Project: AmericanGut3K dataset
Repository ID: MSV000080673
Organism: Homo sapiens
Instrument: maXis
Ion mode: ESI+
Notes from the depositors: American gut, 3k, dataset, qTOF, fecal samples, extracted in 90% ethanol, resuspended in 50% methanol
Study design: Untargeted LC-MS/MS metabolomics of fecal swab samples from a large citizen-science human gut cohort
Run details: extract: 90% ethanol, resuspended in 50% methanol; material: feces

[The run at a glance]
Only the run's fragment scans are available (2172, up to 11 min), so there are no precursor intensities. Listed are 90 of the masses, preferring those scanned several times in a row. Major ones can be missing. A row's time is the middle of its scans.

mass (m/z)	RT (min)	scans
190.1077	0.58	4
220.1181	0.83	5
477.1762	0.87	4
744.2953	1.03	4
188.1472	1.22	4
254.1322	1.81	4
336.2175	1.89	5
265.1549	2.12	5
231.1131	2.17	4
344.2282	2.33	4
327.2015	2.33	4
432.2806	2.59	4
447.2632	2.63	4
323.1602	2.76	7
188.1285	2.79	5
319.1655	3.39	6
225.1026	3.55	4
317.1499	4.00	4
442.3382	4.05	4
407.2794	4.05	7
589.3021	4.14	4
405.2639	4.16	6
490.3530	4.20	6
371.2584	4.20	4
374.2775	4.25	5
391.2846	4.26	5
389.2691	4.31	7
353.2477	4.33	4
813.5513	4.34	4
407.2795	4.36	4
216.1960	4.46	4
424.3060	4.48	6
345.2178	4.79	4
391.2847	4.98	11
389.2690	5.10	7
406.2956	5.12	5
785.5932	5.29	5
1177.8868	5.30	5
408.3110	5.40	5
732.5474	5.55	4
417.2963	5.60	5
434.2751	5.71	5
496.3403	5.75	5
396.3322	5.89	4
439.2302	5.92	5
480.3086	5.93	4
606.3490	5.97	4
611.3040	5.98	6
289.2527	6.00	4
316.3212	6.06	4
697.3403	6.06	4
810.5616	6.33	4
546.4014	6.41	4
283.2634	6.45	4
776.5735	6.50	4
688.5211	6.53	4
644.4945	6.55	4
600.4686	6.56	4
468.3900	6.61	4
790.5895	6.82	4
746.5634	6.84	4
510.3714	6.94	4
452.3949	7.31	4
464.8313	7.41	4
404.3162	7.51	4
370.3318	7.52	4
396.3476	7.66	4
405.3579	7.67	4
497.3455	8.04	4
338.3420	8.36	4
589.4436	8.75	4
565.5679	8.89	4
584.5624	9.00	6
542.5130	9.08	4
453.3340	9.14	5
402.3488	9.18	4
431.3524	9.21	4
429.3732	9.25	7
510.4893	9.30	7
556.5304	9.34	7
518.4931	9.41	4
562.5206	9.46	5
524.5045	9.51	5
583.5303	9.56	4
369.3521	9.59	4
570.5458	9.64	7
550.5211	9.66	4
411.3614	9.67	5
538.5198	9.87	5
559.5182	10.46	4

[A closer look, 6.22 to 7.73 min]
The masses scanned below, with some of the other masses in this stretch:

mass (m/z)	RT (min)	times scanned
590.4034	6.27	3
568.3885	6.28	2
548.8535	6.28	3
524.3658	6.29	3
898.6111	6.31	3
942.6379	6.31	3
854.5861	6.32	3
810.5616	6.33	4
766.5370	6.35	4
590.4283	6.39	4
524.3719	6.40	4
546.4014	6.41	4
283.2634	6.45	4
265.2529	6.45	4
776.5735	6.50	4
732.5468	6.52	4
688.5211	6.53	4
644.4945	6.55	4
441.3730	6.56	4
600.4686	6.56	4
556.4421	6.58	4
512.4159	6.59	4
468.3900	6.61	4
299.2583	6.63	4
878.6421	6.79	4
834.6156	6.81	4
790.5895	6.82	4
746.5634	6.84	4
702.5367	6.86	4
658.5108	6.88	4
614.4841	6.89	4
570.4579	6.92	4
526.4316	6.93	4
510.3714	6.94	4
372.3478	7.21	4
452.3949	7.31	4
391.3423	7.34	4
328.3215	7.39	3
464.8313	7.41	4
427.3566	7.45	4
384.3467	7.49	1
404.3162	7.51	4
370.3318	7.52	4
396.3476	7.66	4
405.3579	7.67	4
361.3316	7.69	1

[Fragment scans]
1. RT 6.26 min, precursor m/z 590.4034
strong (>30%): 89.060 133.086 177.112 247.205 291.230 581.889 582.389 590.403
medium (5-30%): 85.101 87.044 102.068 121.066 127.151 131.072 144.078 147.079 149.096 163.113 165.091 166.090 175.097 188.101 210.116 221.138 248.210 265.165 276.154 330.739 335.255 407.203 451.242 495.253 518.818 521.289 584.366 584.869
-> Small ions: 149.096 C10H13O+, 89.060 C4H9O2+, 87.044 C4H7O2+, 85.101 C6H13+. Possible markers: 89.060 (polyethylene glycol unit).

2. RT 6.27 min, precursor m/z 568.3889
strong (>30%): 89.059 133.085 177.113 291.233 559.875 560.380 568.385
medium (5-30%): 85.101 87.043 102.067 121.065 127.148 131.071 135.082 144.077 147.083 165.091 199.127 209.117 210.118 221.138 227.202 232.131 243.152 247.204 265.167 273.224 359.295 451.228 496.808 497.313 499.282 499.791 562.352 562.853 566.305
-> Small ions: 165.091 C10H13O2+, 144.077 C5H10N3O2+, 127.148 C9H19+, 89.059 C4H9O2+, 85.101 C6H13+. Possible markers: 89.059 (polyethylene glycol unit).

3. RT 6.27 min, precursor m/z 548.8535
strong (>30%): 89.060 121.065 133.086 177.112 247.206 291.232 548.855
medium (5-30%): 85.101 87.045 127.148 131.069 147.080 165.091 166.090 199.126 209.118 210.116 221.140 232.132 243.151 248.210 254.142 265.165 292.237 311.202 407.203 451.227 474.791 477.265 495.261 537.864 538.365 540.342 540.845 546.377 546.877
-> Small ions: 133.086 C6H13O3+, 121.065 C8H9O+, 89.060 C4H9O2+, 87.045 C4H7O2+, 85.101 C6H13+. Possible markers: 133.086 (polyethylene glycol unit), 89.060 (polyethylene glycol unit).

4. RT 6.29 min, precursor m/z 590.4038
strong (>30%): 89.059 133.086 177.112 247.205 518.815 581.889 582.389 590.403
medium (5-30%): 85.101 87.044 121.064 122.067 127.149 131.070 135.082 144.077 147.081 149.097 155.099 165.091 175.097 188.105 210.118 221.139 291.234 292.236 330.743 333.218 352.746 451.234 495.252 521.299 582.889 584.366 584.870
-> Small ions: 144.077 C5H10N3O2+, 133.086 C6H13O3+, 89.059 C4H9O2+, 87.044 C4H7O2+, 85.101 C6H13+. Possible markers: 133.086 (polyethylene glycol unit), 89.059 (polyethylene glycol unit).

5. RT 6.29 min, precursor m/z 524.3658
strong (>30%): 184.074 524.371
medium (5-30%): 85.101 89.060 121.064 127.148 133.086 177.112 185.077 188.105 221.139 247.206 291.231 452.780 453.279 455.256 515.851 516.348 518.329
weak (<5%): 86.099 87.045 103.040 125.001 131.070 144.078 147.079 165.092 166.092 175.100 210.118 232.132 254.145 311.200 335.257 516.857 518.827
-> Small ions: 133.086 C6H13O3+, 127.148 C9H19+, 89.060 C4H9O2+, 85.101 C6H13+. Possible markers: 133.086 (polyethylene glycol unit), 89.060 (polyethylene glycol unit).

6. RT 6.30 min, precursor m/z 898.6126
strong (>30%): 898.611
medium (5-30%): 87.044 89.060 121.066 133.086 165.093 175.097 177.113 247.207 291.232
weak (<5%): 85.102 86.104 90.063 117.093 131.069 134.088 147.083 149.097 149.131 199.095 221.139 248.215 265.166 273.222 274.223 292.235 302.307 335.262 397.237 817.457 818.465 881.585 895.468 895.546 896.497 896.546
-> Neutral losses: NH3 to 881.585. [M+NH4]+ of C45H84O16; a weak lead is CCCCCCCCCc1ccc(OCCOCCOCCOCCOCCOCCOCCOCCOCCOCCOCCOCCOCCOCCOCCO)cc1 or something close to it.
Chance of each structure for C45H84O16 [M+NH4]+:
19% CCCCCCCCCc1ccc(OCCOCCOCCOCCOCCOCCOCCOCCOCCOCCOCCOCCOCCOCCOCCO)cc1
11% CCCCCCC(C)(C)c1ccc(OCCOCCOCCOCCOCCOCCOCCOCCOCCOCCOCCOCCOCCOCCOCCO)cc1
70% none of these

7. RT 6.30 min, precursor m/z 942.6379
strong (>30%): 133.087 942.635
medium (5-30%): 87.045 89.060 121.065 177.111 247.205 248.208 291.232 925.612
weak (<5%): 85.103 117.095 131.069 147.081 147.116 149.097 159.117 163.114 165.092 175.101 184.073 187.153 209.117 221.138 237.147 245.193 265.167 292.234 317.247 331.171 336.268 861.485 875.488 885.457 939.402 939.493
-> Neutral losses: NH3 to 925.612. Small ions: 165.092 C10H13O2+, 159.117 C12H15+, 89.060 C4H9O2+, 87.045 C4H7O2+. Possible markers: 89.060 (polyethylene glycol unit).

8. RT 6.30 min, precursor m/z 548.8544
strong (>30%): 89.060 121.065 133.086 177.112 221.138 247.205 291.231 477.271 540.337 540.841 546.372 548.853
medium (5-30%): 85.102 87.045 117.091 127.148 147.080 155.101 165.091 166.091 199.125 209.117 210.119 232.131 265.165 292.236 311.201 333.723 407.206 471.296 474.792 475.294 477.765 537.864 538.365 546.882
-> Small ions: 133.086 C6H13O3+, 127.148 C9H19+, 121.065 C8H9O+, 117.091 C6H13O2+, 89.060 C4H9O2+. Possible markers: 133.086 (polyethylene glycol unit), 89.060 (polyethylene glycol unit).

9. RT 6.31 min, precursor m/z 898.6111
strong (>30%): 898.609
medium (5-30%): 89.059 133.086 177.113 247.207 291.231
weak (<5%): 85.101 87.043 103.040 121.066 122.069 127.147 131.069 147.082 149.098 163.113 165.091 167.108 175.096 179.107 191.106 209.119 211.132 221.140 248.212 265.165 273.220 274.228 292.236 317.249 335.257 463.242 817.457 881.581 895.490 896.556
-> [M+NH4]+ of C45H84O16; a weak lead is CCCCCCCCCc1ccc(OCCOCCOCCOCCOCCOCCOCCOCCOCCOCCOCCOCCOCCOCCOCCO)cc1 or something close to it.

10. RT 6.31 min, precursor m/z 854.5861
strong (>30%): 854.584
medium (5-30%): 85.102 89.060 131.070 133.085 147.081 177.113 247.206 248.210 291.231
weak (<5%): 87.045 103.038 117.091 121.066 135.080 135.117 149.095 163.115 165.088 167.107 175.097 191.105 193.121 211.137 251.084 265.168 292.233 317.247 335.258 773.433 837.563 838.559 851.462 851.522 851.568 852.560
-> [M+NH4]+ of C43H80O15; a weak lead is CCCCCCCCCc1ccc(OCCOCCOCCOCCOCCOCCOCCOCCOCCOCCOCCOCCOCCOCCO)cc1 or something close to it.
Chance of each structure for C43H80O15 [M+NH4]+:
41% CCCCCCCCCc1ccc(OCCOCCOCCOCCOCCOCCOCCOCCOCCOCCOCCOCCOCCOCCO)cc1
19% CCCCCCC(C)(C)c1ccc(OCCOCCOCCOCCOCCOCCOCCOCCOCCOCCOCCOCCOCCOCCO)cc1
40% none of these

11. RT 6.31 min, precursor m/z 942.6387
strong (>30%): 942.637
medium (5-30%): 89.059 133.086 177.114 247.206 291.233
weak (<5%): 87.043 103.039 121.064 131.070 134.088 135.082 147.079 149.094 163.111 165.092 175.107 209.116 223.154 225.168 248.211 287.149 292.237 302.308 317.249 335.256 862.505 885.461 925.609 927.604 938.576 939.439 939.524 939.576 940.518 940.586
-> Small ions: 133.086 C6H13O3+, 131.070 C6H11O3+, 103.039 C4H7O3+, 89.059 C4H9O2+. Possible markers: 133.086 (polyethylene glycol unit), 89.059 (polyethylene glycol unit).

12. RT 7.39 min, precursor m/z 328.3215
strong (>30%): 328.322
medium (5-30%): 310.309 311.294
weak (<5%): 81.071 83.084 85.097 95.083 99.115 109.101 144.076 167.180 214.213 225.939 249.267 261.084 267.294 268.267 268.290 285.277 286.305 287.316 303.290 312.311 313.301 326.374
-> The ion is C20H42NO2+.

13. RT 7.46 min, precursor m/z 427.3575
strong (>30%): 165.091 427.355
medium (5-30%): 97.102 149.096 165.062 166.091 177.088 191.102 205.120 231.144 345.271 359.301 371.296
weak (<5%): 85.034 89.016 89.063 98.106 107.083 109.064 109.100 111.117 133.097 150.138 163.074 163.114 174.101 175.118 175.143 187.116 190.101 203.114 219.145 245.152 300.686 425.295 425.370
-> Ion C29H47O2+, likely [M+H]+ of C29H46O2; structure open.
Chance of each structure for C29H46O2 [M+H]+:
22% CC(C)=CCCC(C)=CCCC(C)CCCC1(C)CCc2c(C)c(O)c(C)c(C)c2O1
11% Cc1c(C)c2c(c(C)c1O)CCC(C)(CCCC(C)CC=CC(C)C=CCC(C)C)O2
9% C=CC(C(C)CCC=C(C)CCCC(C)C)C1(C)CCc2c(C)c(O)c(C)c(C)c2O1
58% none of these

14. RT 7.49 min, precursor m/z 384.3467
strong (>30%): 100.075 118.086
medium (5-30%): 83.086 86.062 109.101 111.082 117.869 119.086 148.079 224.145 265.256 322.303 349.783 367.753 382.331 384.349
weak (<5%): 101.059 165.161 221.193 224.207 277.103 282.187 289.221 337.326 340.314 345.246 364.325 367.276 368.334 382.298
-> Ion C23H46NO3+, likely [M+H]+ of C23H45NO3; structure open.

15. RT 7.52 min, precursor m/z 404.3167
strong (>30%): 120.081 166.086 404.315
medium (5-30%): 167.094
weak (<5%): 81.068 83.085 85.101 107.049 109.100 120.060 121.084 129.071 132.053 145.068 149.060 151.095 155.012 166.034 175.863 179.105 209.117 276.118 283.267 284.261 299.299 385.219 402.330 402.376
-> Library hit: Phe-C16:0; C25H41NO3; [M+H]+; C(c1ccccc1)C(NC(=O)CCCCCCCCCCCCCCC)C(=O)O. Ambiguous: FA 16:0 amide of phenylalanine fits too.

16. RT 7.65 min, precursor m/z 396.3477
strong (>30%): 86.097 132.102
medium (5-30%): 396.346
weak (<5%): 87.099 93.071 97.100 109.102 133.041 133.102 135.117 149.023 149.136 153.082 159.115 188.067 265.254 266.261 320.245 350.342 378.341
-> FA 18:1 amide of leucine, C24H45NO3, [M+H]+ (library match).

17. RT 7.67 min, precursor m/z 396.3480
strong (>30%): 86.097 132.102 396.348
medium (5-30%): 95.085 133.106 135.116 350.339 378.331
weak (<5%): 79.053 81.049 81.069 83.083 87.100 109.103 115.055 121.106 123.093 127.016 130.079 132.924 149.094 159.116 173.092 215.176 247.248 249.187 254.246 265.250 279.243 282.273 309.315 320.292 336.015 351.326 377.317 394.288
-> FA 18:1 amide of leucine, C24H45NO3, [M+H]+ (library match).

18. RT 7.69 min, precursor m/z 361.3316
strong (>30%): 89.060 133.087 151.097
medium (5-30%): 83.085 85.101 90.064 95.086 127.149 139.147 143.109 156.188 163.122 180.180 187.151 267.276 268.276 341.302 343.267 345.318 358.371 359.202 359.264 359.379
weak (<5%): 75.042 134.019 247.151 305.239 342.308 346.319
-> Ion C21H45O4+, likely [M+H]+ of C21H44O4; structure open.
Chance of each structure for C21H44O4 [M+H]+:
48% 2-[2-(2-pentadecoxyethoxy)ethoxy]ethanol, CCCCCCCCCCCCCCCOCCOCCOCCO
52% none of these

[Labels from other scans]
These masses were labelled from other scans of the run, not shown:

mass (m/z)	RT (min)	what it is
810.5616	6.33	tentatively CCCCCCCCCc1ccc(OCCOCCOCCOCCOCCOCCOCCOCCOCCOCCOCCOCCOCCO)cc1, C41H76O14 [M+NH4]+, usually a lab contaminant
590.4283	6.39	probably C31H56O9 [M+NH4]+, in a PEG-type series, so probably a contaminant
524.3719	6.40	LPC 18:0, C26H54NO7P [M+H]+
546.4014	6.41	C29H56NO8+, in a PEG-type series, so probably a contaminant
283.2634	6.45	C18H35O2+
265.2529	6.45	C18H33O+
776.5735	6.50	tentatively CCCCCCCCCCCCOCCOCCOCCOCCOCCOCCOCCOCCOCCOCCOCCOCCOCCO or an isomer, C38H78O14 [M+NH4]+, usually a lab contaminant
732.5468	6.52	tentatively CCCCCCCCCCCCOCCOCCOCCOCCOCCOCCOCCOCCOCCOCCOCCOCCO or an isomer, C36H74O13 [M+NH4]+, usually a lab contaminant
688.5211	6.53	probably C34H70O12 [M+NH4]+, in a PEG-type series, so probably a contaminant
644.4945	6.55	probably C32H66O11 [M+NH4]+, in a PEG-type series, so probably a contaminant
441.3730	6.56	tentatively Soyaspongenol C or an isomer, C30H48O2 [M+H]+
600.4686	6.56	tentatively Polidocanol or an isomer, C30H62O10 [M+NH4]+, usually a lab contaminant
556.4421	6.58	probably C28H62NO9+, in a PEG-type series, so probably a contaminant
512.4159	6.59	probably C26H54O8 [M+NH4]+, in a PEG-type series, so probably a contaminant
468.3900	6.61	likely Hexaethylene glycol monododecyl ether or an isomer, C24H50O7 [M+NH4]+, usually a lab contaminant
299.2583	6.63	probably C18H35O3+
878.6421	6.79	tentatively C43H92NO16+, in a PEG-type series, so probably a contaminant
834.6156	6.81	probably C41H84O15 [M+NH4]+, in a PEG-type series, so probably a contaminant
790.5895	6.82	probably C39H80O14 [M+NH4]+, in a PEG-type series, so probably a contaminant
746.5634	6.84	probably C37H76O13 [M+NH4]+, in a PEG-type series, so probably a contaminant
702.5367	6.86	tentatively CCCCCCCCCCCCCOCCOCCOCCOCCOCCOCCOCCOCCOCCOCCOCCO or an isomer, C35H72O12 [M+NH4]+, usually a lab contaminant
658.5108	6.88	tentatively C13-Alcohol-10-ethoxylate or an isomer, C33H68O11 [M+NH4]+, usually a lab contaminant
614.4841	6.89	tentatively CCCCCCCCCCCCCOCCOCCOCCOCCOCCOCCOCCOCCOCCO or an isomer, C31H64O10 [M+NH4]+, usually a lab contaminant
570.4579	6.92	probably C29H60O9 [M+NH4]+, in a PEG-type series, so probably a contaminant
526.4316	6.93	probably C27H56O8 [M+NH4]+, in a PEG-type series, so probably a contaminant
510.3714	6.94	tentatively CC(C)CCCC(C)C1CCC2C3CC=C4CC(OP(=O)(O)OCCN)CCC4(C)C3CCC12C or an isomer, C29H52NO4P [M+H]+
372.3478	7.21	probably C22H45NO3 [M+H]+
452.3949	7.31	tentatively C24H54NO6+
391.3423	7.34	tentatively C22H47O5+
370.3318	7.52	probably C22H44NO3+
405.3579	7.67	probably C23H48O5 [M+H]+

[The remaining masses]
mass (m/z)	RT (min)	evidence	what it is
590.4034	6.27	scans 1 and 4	unassigned
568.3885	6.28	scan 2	unassigned
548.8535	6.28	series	likely an ethoxylated polymer, in a series with steps of C2H4O
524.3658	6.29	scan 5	unassigned
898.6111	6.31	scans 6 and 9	tentatively CCCCCCCCCc1ccc(OCCOCCOCCOCCOCCOCCOCCOCCOCCOCCOCCOCCOCCOCCOCCO)cc1 or an isomer, C45H84O16 [M+NH4]+, usually a lab contaminant
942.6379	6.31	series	likely an ethoxylated polymer, in a series with steps of C2H4O
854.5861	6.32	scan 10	tentatively CCCCCCCCCc1ccc(OCCOCCOCCOCCOCCOCCOCCOCCOCCOCCOCCOCCOCCOCCO)cc1 or an isomer, C43H80O15 [M+NH4]+, usually a lab contaminant
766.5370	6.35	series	likely an ethoxylated polymer, in a series with steps of C2H4O
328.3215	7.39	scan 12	C20H42NO2+
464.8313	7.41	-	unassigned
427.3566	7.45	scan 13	probably C29H46O2 [M+H]+
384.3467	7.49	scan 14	probably C23H45NO3 [M+H]+
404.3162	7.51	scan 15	putatively Phe-C16:0 or an isomer, C25H41NO3 [M+H]+
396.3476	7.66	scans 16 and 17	putatively FA 18:1 amide of leucine, C24H45NO3 [M+H]+
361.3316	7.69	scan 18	probably C21H44O4 [M+H]+